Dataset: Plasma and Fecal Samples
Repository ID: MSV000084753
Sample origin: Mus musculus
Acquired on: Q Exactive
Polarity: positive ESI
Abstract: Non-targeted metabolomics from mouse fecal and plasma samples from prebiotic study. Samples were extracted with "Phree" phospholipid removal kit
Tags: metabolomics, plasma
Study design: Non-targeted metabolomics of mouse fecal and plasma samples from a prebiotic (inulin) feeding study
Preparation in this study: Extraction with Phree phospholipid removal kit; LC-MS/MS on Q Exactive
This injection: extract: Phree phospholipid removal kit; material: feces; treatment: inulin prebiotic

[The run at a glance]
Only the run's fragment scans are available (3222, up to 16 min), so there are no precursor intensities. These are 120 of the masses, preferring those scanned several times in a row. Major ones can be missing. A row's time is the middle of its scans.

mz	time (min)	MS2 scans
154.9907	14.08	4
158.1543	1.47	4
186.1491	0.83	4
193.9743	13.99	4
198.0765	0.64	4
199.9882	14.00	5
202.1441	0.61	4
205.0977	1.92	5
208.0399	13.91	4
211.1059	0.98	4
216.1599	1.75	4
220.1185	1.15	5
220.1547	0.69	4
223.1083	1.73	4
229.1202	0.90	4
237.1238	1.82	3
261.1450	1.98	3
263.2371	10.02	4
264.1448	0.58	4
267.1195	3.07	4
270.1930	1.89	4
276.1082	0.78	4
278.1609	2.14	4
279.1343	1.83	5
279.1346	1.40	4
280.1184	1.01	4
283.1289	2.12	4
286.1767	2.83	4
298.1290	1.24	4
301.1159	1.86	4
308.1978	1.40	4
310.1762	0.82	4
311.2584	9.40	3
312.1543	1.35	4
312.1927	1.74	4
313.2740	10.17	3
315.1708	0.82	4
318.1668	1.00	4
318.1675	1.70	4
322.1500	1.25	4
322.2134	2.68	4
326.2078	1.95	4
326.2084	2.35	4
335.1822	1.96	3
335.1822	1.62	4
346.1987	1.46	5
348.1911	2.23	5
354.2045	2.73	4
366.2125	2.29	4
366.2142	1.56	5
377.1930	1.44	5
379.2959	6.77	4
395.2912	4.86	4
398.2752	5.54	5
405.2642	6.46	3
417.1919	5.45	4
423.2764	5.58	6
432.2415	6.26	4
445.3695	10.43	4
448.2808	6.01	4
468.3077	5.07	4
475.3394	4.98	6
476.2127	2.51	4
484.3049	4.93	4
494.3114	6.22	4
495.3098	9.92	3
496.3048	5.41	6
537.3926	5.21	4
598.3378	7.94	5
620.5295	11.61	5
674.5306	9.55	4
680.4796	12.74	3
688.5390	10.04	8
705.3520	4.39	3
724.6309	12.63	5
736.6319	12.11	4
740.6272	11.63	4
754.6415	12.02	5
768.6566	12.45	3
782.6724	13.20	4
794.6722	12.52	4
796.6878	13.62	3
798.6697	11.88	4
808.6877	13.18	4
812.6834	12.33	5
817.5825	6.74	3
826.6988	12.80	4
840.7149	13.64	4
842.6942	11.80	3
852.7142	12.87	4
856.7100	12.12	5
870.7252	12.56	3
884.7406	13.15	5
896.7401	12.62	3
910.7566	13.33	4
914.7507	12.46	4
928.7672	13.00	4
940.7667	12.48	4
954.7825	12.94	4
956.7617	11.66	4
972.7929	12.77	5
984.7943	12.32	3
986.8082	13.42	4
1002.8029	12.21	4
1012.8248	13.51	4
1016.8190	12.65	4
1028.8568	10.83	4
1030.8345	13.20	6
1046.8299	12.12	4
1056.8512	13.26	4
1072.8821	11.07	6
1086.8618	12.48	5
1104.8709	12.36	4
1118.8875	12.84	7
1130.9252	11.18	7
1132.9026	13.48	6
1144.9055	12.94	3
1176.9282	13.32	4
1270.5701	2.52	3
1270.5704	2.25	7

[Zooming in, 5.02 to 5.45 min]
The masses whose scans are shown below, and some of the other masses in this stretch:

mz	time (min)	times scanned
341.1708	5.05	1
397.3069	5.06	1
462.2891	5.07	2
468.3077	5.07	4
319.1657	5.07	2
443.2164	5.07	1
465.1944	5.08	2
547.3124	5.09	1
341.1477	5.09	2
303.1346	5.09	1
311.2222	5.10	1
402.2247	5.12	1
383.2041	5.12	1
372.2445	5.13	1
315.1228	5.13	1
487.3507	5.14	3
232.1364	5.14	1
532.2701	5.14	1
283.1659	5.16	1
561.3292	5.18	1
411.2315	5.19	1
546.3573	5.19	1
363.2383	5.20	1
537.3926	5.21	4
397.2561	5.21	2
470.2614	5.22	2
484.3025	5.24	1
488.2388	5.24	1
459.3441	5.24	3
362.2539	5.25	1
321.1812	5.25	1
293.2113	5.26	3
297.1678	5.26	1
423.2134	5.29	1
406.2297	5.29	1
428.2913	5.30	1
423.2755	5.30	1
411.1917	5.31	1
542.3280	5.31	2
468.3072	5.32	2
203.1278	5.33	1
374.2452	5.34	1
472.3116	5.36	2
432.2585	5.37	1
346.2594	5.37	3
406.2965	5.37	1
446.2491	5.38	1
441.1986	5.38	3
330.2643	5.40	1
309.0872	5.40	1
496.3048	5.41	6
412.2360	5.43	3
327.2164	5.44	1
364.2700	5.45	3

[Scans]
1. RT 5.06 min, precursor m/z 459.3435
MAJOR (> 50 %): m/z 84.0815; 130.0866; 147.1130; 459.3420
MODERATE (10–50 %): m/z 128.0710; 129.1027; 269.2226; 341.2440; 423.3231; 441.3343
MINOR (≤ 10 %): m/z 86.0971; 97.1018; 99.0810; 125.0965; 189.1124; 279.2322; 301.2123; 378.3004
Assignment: Likely formula C24H46N2O6 ([M+H]+, ion C24H47N2O6+). Confidence 0.74.
Annotated peaks: 459.3420 = C24H47N2O6+ precursor | 441.3343 = C24H45N2O5+ (H2O lost) | 423.3231 = C24H43N2O4+ (2 H2O lost) | 378.3004 = C23H40NO3+ | 341.2440 = C18H33N2O4+ | 301.2123 = C15H29N2O4+ | 279.2322 = C18H31O2+ | 269.2226 = C15H29N2O2+ | 189.1124 = C9H17O4+ | 147.1130 = C6H15N2O2+ | 130.0866 = C6H12NO2+ | 129.1027 = C6H13N2O+ | 128.0710 = C6H10NO2+ | 125.0965 = C8H13O+ | 99.0810 = C6H11O+ | 97.1018 = C7H13+ | 86.0971 = C5H12N+ | 84.0815 = C5H10N+

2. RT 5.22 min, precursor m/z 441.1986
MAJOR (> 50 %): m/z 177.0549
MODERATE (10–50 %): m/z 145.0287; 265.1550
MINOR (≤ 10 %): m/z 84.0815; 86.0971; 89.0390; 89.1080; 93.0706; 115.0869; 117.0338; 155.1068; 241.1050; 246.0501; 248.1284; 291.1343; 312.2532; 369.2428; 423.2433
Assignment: Candidate ion formulas, none certain: C19H29N4O8+ 0.16. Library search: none.

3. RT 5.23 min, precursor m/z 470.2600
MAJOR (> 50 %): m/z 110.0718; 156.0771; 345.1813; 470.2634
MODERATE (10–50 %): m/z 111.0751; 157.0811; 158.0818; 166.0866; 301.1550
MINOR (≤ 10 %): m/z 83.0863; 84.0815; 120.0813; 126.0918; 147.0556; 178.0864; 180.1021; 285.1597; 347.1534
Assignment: Ion formula probably C20H40NO11+. This spectrum alone may not be enough to confirm it.

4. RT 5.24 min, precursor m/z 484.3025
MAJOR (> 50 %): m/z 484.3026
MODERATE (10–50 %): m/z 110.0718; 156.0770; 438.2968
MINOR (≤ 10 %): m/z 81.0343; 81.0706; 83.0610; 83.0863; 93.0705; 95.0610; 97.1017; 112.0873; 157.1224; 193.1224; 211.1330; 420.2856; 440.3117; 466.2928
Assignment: Level 3: related to the [M+H]+ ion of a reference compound, CCCCCCCCCCCC(=O)NC(Cc1c[nH]cn1)C(=O)O, with +C6H10O4 (+146.0579 Da). Ion C24H42N3O7+, neutral C24H41N3O7. The link is tentative.
Annotated peaks: 484.3026 = C24H42N3O7+ precursor | 466.2928 = C24H40N3O6+ (H2O lost) | 438.2968 = C23H40N3O5+ (CH2O2 lost) | 156.0770 = C6H10N3O2+ | 112.0873 = C5H10N3+ | 110.0718 = C5H8N3+ | 95.0610 = C5H7N2+ | 83.0610 = C4H7N2+ | 81.0706 = C6H9+

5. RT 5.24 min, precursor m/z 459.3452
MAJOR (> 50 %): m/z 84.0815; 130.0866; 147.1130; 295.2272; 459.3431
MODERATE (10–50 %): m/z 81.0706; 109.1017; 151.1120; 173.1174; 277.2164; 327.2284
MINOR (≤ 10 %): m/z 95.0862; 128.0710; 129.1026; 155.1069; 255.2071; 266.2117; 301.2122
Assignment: Likely formula C24H46N2O6 ([M+H]+, ion C24H47N2O6+). Confidence 0.72. Class: Carboxylic acids and derivatives.
Annotated peaks: 459.3431 = C24H47N2O6+ precursor | 327.2284 = C17H31N2O4+ | 301.2122 = C15H29N2O4+ | 295.2272 = C18H31O3+ | 266.2117 = C16H28NO2+ | 255.2071 = C14H27N2O2+ | 173.1174 = C9H17O3+ | 155.1069 = C9H15O2+ | 151.1120 = C10H15O+ | 147.1130 = C6H15N2O2+ | 130.0866 = C6H12NO2+ | 129.1026 = C6H13N2O+ | 128.0710 = C6H10NO2+ | 109.1017 = C8H13+ | 95.0862 = C7H11+ | 84.0815 = C5H10N+ | 81.0706 = C6H9+

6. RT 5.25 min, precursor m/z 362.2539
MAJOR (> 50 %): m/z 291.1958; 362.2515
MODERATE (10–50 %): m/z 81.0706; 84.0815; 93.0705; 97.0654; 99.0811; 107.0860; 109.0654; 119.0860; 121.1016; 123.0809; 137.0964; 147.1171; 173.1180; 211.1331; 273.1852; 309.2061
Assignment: Candidate ion formulas, none certain: C18H36NO6+ 0.81. If C18H36NO6+: assigned ions: 309.2061 C18H29O4+, 291.1958 C18H27O3+, 273.1852 C18H25O2+, 173.1180 C9H17O3+, 147.1171 C11H15+, 137.0964 C9H13O+, 123.0809 C8H11O+, 121.1016 C9H13+, 119.0860 C9H11+, 109.0654 C7H9O+, 107.0860 C8H11+, 99.0811 C6H11O+, 97.0654 C6H9O+, 93.0705 C7H9+, 81.0706 C6H9+. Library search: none.

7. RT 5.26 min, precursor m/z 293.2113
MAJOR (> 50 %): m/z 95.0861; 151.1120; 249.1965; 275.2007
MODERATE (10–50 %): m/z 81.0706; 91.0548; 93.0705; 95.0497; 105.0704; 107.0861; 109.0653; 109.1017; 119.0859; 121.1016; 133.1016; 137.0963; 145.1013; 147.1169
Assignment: The ion is best explained as C18H29O3+.
Annotated peaks: 275.2007 = C18H27O2+ (H2O lost) | 151.1120 = C10H15O+ | 147.1169 = C11H15+ | 145.1013 = C11H13+ | 137.0963 = C9H13O+ | 133.1016 = C10H13+ | 121.1016 = C9H13+ | 119.0859 = C9H11+ | 109.1017 = C8H13+ | 109.0653 = C7H9O+ | 107.0861 = C8H11+ | 105.0704 = C8H9+ | 95.0861 = C7H11+ | 95.0497 = C6H7O+ | 93.0705 = C7H9+ | 91.0548 = C7H7+ | 81.0706 = C6H9+

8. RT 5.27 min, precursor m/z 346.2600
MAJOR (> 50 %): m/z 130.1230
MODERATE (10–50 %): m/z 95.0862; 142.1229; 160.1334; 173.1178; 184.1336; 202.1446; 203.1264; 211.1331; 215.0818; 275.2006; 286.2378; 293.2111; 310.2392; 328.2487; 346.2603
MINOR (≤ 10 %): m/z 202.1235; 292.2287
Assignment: Likely formula C18H35NO5 ([M+H]+, ion C18H36NO5+). Confidence 0.74.
Annotated peaks: 346.2603 = C18H36NO5+ precursor | 328.2487 = C18H34NO4+ (H2O lost) | 310.2392 = C18H32NO3+ (2 H2O lost) | 293.2111 = C18H29O3+ (2 H2O + NH3 lost) | 292.2287 = C18H30NO2+ (3 H2O lost) | 286.2378 = C16H32NO3+ (C2H4O2 lost) | 275.2006 = C18H27O2+ | 202.1446 = C10H20NO3+ | 184.1336 = C10H18NO2+ | 173.1178 = C9H17O3+ | 160.1334 = C8H18NO2+ | 142.1229 = C8H16NO+ | 130.1230 = C7H16NO+ | 95.0862 = C7H11+

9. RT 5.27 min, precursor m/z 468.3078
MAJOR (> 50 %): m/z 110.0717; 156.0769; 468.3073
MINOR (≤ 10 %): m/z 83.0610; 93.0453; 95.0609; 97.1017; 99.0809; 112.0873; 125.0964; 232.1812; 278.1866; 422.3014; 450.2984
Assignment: Likely formula C24H41N3O6 ([M+H]+, ion C24H42N3O6+). Confidence 0.97. Class: Carboxylic acids and derivatives.
Annotated peaks: 468.3073 = C24H42N3O6+ precursor | 422.3014 = C23H40N3O4+ (CH2O2 lost) | 156.0769 = C6H10N3O2+ | 110.0717 = C5H8N3+ | 95.0609 = C5H7N2+

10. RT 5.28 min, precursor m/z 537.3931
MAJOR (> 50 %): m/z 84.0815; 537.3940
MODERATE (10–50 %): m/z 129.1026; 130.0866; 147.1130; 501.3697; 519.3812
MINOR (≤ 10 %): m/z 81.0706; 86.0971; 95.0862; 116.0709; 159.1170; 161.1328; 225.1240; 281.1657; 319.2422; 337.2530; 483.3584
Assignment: Likely formula C30H52N2O6 ([M+H]+, ion C30H53N2O6+). Confidence 0.97. Class: Steroids and steroid derivatives.
Structure candidates for C30H52N2O6 [M+H]+, most likely first: Lys-bMCA, CC(CCC(=O)NC(CCCCN)C(=O)O)C1CCC2C3C(O)C(O)C4CC(O)CCC4(C)C3CCC12C (in silico) 0.07 | Lys-CA, CC(CCC(=O)NC(CCCCN)C(=O)O)C1CCC2C3C(O)CC4CC(O)CCC4(C)C3CC(O)C12C 0.05 | something else 0.88
Annotated peaks: 537.3940 = C30H53N2O6+ precursor | 519.3812 = C30H51N2O5+ (H2O lost) | 501.3697 = C30H49N2O4+ (2 H2O lost) | 483.3584 = C30H47N2O3+ (3 H2O lost) | 281.1657 = C18H21N2O+ | 225.1240 = C11H17N2O3+ | 147.1130 = C6H15N2O2+ | 130.0866 = C6H12NO2+ | 129.1026 = C6H13N2O+ | 84.0815 = C5H10N+

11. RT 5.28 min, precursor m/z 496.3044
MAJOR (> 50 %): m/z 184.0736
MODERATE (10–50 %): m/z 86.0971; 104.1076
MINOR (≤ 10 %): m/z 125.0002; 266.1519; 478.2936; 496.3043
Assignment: [M+H]+ of PC 15:0, C23H46NO8P. Confidence 0.95.
Annotated peaks: 496.3043 = C23H47NO8P+ precursor | 478.2936 = C23H45NO7P+ (H2O lost) | 266.1519 = C11H25NO4P+ | 184.0736 = C5H15NO4P+ | 125.0002 = C2H6O4P+ | 104.1076 = C5H14NO+ | 86.0971 = C5H12N+

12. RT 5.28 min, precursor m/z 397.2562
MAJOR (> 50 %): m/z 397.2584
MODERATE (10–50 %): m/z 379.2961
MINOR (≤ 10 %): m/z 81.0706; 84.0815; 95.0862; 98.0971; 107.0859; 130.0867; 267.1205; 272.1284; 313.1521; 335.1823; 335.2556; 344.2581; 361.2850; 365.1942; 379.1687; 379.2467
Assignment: Mass differences fit H2O to 379.2467. Fragments with one fitting formula: 130.0867 C6H12NO2+, 107.0859 C8H11+, 98.0971 C6H12N+, 95.0862 C7H11+, 84.0815 C5H10N+, 81.0706 C6H9+. Commonly read as 84.0815 (lysine or pipecolate immonium), though other structures fit. Formula: undetermined. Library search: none.

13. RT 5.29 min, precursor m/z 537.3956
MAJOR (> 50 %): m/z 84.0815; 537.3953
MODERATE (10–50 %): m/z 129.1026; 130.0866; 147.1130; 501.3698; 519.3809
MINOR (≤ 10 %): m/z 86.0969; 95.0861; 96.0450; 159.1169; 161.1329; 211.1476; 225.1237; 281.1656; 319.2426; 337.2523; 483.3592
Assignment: Fragments with one fitting formula: 147.1130 C6H15N2O2+, 130.0866 C6H12NO2+, 129.1026 C6H13N2O+, 84.0815 C5H10N+. Commonly read as 84.0815 (lysine or pipecolate immonium), though other structures fit. Formula: undetermined. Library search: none.

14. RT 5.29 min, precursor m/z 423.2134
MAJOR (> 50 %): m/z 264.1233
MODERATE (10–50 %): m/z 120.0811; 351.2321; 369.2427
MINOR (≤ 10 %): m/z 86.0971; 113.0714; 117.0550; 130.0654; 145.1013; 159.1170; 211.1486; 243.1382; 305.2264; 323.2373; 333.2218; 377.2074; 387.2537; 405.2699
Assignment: Likely formula C21H30N2O7 ([M+H]+, ion C21H31N2O7+). Confidence 0.87. Class: Carboxylic acids and derivatives.
Structure candidates for C21H30N2O7 [M+H]+, most likely first: CC(C)CC(NC(=O)C(Cc1ccccc1)NC(CCCC(=O)O)C(=O)O)C(=O)O (in silico) 0.10 | CCC(C)C(NC(=O)C(Cc1ccccc1)NC(CCCC(=O)O)C(=O)O)C(=O)O (in silico) 0.04 | something else 0.86
Annotated peaks: 377.2074 = C20H29N2O5+ (CH2O2 lost) | 264.1233 = C14H18NO4+ | 243.1382 = C16H19O2+ | 159.1170 = C12H15+ | 145.1013 = C11H13+ | 130.0654 = C9H8N+ | 120.0811 = C8H10N+ | 113.0714 = C5H9N2O+

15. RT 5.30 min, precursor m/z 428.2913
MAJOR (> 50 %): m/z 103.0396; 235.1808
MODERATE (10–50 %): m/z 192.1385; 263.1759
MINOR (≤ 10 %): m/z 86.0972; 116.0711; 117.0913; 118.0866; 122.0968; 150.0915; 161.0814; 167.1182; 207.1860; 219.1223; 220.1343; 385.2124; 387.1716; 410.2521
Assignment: Ion formula probably C25H38N3O3+. Confidence 0.80.
Annotated peaks: 263.1759 = C15H23N2O2+ | 235.1808 = C14H23N2O+ | 192.1385 = C12H18NO+ | 150.0915 = C9H12NO+ | 122.0968 = C8H12N+ | 118.0866 = C5H12NO2+ | 103.0396 = C4H7O3+

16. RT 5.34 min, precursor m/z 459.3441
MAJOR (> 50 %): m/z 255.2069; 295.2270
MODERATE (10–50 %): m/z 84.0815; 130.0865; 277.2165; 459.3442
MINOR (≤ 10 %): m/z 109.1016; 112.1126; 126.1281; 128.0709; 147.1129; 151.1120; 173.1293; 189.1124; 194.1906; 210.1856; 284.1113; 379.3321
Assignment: Likely formula C24H46N2O6 ([M+H]+, ion C24H47N2O6+). Confidence 0.71.
Annotated peaks: 459.3442 = C24H47N2O6+ precursor | 379.3321 = C23H43N2O2+ (CH4O4 lost) | 295.2270 = C18H31O3+ | 255.2069 = C14H27N2O2+ | 210.1856 = C13H24NO+ | 194.1906 = C13H24N+ | 173.1293 = C8H17N2O2+ | 147.1129 = C6H15N2O2+ | 130.0865 = C6H12NO2+ | 128.0709 = C6H10NO2+ | 126.1281 = C8H16N+ | 112.1126 = C7H14N+ | 84.0815 = C5H10N+

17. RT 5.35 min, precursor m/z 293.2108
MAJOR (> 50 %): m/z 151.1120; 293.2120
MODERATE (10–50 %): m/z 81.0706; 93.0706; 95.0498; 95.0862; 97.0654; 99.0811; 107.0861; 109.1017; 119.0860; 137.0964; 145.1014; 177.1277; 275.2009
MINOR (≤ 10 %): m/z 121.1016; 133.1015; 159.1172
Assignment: The ion is C18H29O3+. Confidence 1.00.
Annotated peaks: 293.2120 = C18H29O3+ precursor | 275.2009 = C18H27O2+ (H2O lost) | 177.1277 = C12H17O+ | 159.1172 = C12H15+ | 151.1120 = C10H15O+ | 145.1014 = C11H13+ | 137.0964 = C9H13O+ | 133.1015 = C10H13+ | 121.1016 = C9H13+ | 119.0860 = C9H11+ | 109.1017 = C8H13+ | 107.0861 = C8H11+ | 99.0811 = C6H11O+ | 97.0654 = C6H9O+ | 95.0862 = C7H11+ | 95.0498 = C6H7O+ | 93.0706 = C7H9+ | 81.0706 = C6H9+

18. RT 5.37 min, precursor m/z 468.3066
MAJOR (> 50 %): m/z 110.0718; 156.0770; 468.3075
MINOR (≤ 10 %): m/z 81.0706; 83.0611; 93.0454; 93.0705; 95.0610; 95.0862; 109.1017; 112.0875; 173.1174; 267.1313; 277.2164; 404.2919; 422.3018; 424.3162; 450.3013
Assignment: Likely formula C24H41N3O6 ([M+H]+, ion C24H42N3O6+). Confidence 0.96. Class: Carboxylic acids and derivatives.
Annotated peaks: 468.3075 = C24H42N3O6+ precursor | 422.3018 = C23H40N3O4+ (CH2O2 lost) | 156.0770 = C6H10N3O2+ | 110.0718 = C5H8N3+ | 109.1017 = C8H13+ | 95.0610 = C5H7N2+

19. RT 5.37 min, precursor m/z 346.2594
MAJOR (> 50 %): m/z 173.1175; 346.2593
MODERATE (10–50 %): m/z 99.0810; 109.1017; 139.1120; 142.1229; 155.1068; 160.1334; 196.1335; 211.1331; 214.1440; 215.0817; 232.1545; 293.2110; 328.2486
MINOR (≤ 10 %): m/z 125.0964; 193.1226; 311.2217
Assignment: Likely formula C18H35NO5 ([M+H]+, ion C18H36NO5+). Confidence 0.89.
Annotated peaks: 346.2593 = C18H36NO5+ precursor | 328.2486 = C18H34NO4+ (H2O lost) | 311.2217 = C18H31O4+ (H2O + NH3 lost) | 293.2110 = C18H29O3+ (2 H2O + NH3 lost) | 232.1545 = C11H22NO4+ | 214.1440 = C11H20NO3+ | 173.1175 = C9H17O3+ | 160.1334 = C8H18NO2+ | 155.1068 = C9H15O2+ | 142.1229 = C8H16NO+ | 139.1120 = C9H15O+ | 125.0964 = C8H13O+ | 109.1017 = C8H13+ | 99.0810 = C6H11O+

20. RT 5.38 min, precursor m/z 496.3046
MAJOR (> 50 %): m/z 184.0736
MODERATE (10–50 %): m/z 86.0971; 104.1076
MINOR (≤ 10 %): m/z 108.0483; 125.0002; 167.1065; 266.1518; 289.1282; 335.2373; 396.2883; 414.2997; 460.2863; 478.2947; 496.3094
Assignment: [M+H]+ of PC 15:0, C23H46NO8P. Confidence 0.93.
Annotated peaks: 496.3094 = C23H47NO8P+ precursor | 478.2947 = C23H45NO7P+ (H2O lost) | 266.1518 = C11H25NO4P+ | 184.0736 = C5H15NO4P+ | 125.0002 = C2H6O4P+ | 104.1076 = C5H14NO+ | 86.0971 = C5H12N+

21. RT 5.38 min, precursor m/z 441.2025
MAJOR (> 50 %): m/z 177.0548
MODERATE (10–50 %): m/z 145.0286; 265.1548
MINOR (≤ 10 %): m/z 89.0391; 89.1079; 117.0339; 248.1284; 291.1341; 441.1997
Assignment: Tentative: Diferuloyl putrescine (C24H28N2O6, [M+H]+), COc1cc(C=CC(=O)NCCCCNC(=O)C=Cc2ccc(O)c(OC)c2)ccc1O, or a close isomer. Belongs to Benzenoids / Phenols.
Annotated peaks: 441.1997 = C24H29N2O6+ precursor | 291.1341 = C15H19N2O4+ | 265.1548 = C14H21N2O3+ | 248.1284 = C14H18NO3+ | 177.0548 = C10H9O3+ | 145.0286 = C9H5O2+ | 117.0339 = C8H5O+

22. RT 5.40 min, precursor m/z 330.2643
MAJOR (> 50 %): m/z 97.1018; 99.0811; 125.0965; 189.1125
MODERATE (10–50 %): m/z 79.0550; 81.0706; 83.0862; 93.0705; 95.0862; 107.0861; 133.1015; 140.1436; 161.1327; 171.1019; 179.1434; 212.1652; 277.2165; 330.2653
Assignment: The ion is C18H36NO4+. Confidence 0.93.
Annotated peaks: 330.2653 = C18H36NO4+ precursor | 277.2165 = C18H29O2+ (2 H2O + NH3 lost) | 212.1652 = C12H22NO2+ | 189.1125 = C9H17O4+ | 179.1434 = C12H19O+ | 171.1019 = C9H15O3+ | 161.1327 = C12H17+ | 140.1436 = C9H18N+ | 133.1015 = C10H13+ | 125.0965 = C8H13O+ | 107.0861 = C8H11+ | 99.0811 = C6H11O+ | 97.1018 = C7H13+ | 95.0862 = C7H11+ | 93.0705 = C7H9+ | 83.0862 = C6H11+ | 81.0706 = C6H9+ | 79.0550 = C6H7+

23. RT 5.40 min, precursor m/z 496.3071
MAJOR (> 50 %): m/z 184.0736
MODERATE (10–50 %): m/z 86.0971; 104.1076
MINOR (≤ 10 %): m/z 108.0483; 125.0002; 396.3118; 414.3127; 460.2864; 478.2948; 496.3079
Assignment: [M+H]+ of PC 15:0, C23H46NO8P. Confidence 0.94.
Annotated peaks: 496.3079 = C23H47NO8P+ precursor | 478.2948 = C23H45NO7P+ (H2O lost) | 184.0736 = C5H15NO4P+ | 125.0002 = C2H6O4P+ | 104.1076 = C5H14NO+ | 86.0971 = C5H12N+

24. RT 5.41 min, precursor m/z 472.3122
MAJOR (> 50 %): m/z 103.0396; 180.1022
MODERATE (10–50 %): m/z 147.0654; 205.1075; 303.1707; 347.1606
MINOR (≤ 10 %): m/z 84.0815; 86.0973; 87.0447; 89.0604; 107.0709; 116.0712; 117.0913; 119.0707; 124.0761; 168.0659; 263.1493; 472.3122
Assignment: Ion formula probably C21H46NO10+. Confidence 0.82. Class: Carboxylic acids and derivatives.
Annotated peaks: 472.3122 = C21H46NO10+ precursor | 205.1075 = C9H17O5+ | 180.1022 = C10H14NO2+ | 168.0659 = C8H10NO3+ | 147.0654 = C6H11O4+ | 119.0707 = C5H11O3+ | 107.0709 = C4H11O3+ | 103.0396 = C4H7O3+ | 87.0447 = C4H7O2+

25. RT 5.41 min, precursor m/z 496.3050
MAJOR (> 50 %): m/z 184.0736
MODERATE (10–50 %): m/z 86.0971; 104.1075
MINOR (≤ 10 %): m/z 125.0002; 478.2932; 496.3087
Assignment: [M+H]+ of PC 15:0, C23H46NO8P. Confidence 0.95.
Annotated peaks: 496.3087 = C23H47NO8P+ precursor | 478.2932 = C23H45NO7P+ (H2O lost) | 184.0736 = C5H15NO4P+ | 125.0002 = C2H6O4P+ | 104.1075 = C5H14NO+ | 86.0971 = C5H12N+

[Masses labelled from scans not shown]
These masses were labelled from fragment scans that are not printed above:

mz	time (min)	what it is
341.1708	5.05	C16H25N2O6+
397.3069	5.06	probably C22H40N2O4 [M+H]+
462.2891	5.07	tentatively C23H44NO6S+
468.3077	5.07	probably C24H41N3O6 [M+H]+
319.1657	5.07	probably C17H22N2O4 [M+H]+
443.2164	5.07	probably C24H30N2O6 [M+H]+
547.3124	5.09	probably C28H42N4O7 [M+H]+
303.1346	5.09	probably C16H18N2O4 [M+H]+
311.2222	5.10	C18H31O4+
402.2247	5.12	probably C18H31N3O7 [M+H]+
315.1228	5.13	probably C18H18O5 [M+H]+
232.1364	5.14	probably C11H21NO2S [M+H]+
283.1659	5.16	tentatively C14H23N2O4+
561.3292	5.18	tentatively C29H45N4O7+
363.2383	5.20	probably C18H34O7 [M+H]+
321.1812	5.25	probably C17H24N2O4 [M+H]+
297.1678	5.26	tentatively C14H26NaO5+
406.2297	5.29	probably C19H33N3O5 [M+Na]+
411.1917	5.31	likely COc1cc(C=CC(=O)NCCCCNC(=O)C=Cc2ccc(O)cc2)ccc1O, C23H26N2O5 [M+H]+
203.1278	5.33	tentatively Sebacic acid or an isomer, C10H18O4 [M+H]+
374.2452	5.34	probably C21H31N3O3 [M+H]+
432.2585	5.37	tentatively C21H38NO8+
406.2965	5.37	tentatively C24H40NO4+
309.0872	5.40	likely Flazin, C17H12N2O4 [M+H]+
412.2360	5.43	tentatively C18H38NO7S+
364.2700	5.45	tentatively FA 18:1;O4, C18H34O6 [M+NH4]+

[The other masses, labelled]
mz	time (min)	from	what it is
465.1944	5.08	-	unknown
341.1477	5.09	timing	probably [M+Na]+ of the molecule that gives 319.1657 (C17H22N2O4)
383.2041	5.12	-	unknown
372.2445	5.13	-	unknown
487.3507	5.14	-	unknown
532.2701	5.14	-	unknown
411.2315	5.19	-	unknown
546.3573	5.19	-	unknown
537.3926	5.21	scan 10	probably C30H52N2O6 [M+H]+
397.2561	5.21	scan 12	unknown
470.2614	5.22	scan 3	tentatively C20H40NO11+
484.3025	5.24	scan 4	probably C24H41N3O7 [M+H]+
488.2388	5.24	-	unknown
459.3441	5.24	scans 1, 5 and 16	probably C24H46N2O6 [M+H]+
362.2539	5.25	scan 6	unknown
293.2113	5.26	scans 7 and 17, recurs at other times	C18H29O3+ (perhaps background, or a peak's tail)
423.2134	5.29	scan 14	probably C21H30N2O7 [M+H]+
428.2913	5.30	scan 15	tentatively C25H38N3O3+
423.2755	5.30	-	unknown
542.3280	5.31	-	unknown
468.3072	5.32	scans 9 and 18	probably C24H41N3O6 [M+H]+
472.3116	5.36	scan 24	tentatively C21H46NO10+
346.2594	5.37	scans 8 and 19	probably C18H35NO5 [M+H]+
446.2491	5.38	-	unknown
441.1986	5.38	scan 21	tentatively Diferuloyl putrescine or an isomer, C24H28N2O6 [M+H]+
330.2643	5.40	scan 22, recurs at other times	C18H36NO4+ (perhaps background, or a peak's tail)
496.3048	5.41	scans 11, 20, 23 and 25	PC 15:0, C23H46NO8P [M+H]+
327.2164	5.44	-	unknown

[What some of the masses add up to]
- At 5.07 min, 2 masses probably come from one molecule, C17H22N2O4: 319.1657 [M+H]+ and 341.1477 [M+Na]+.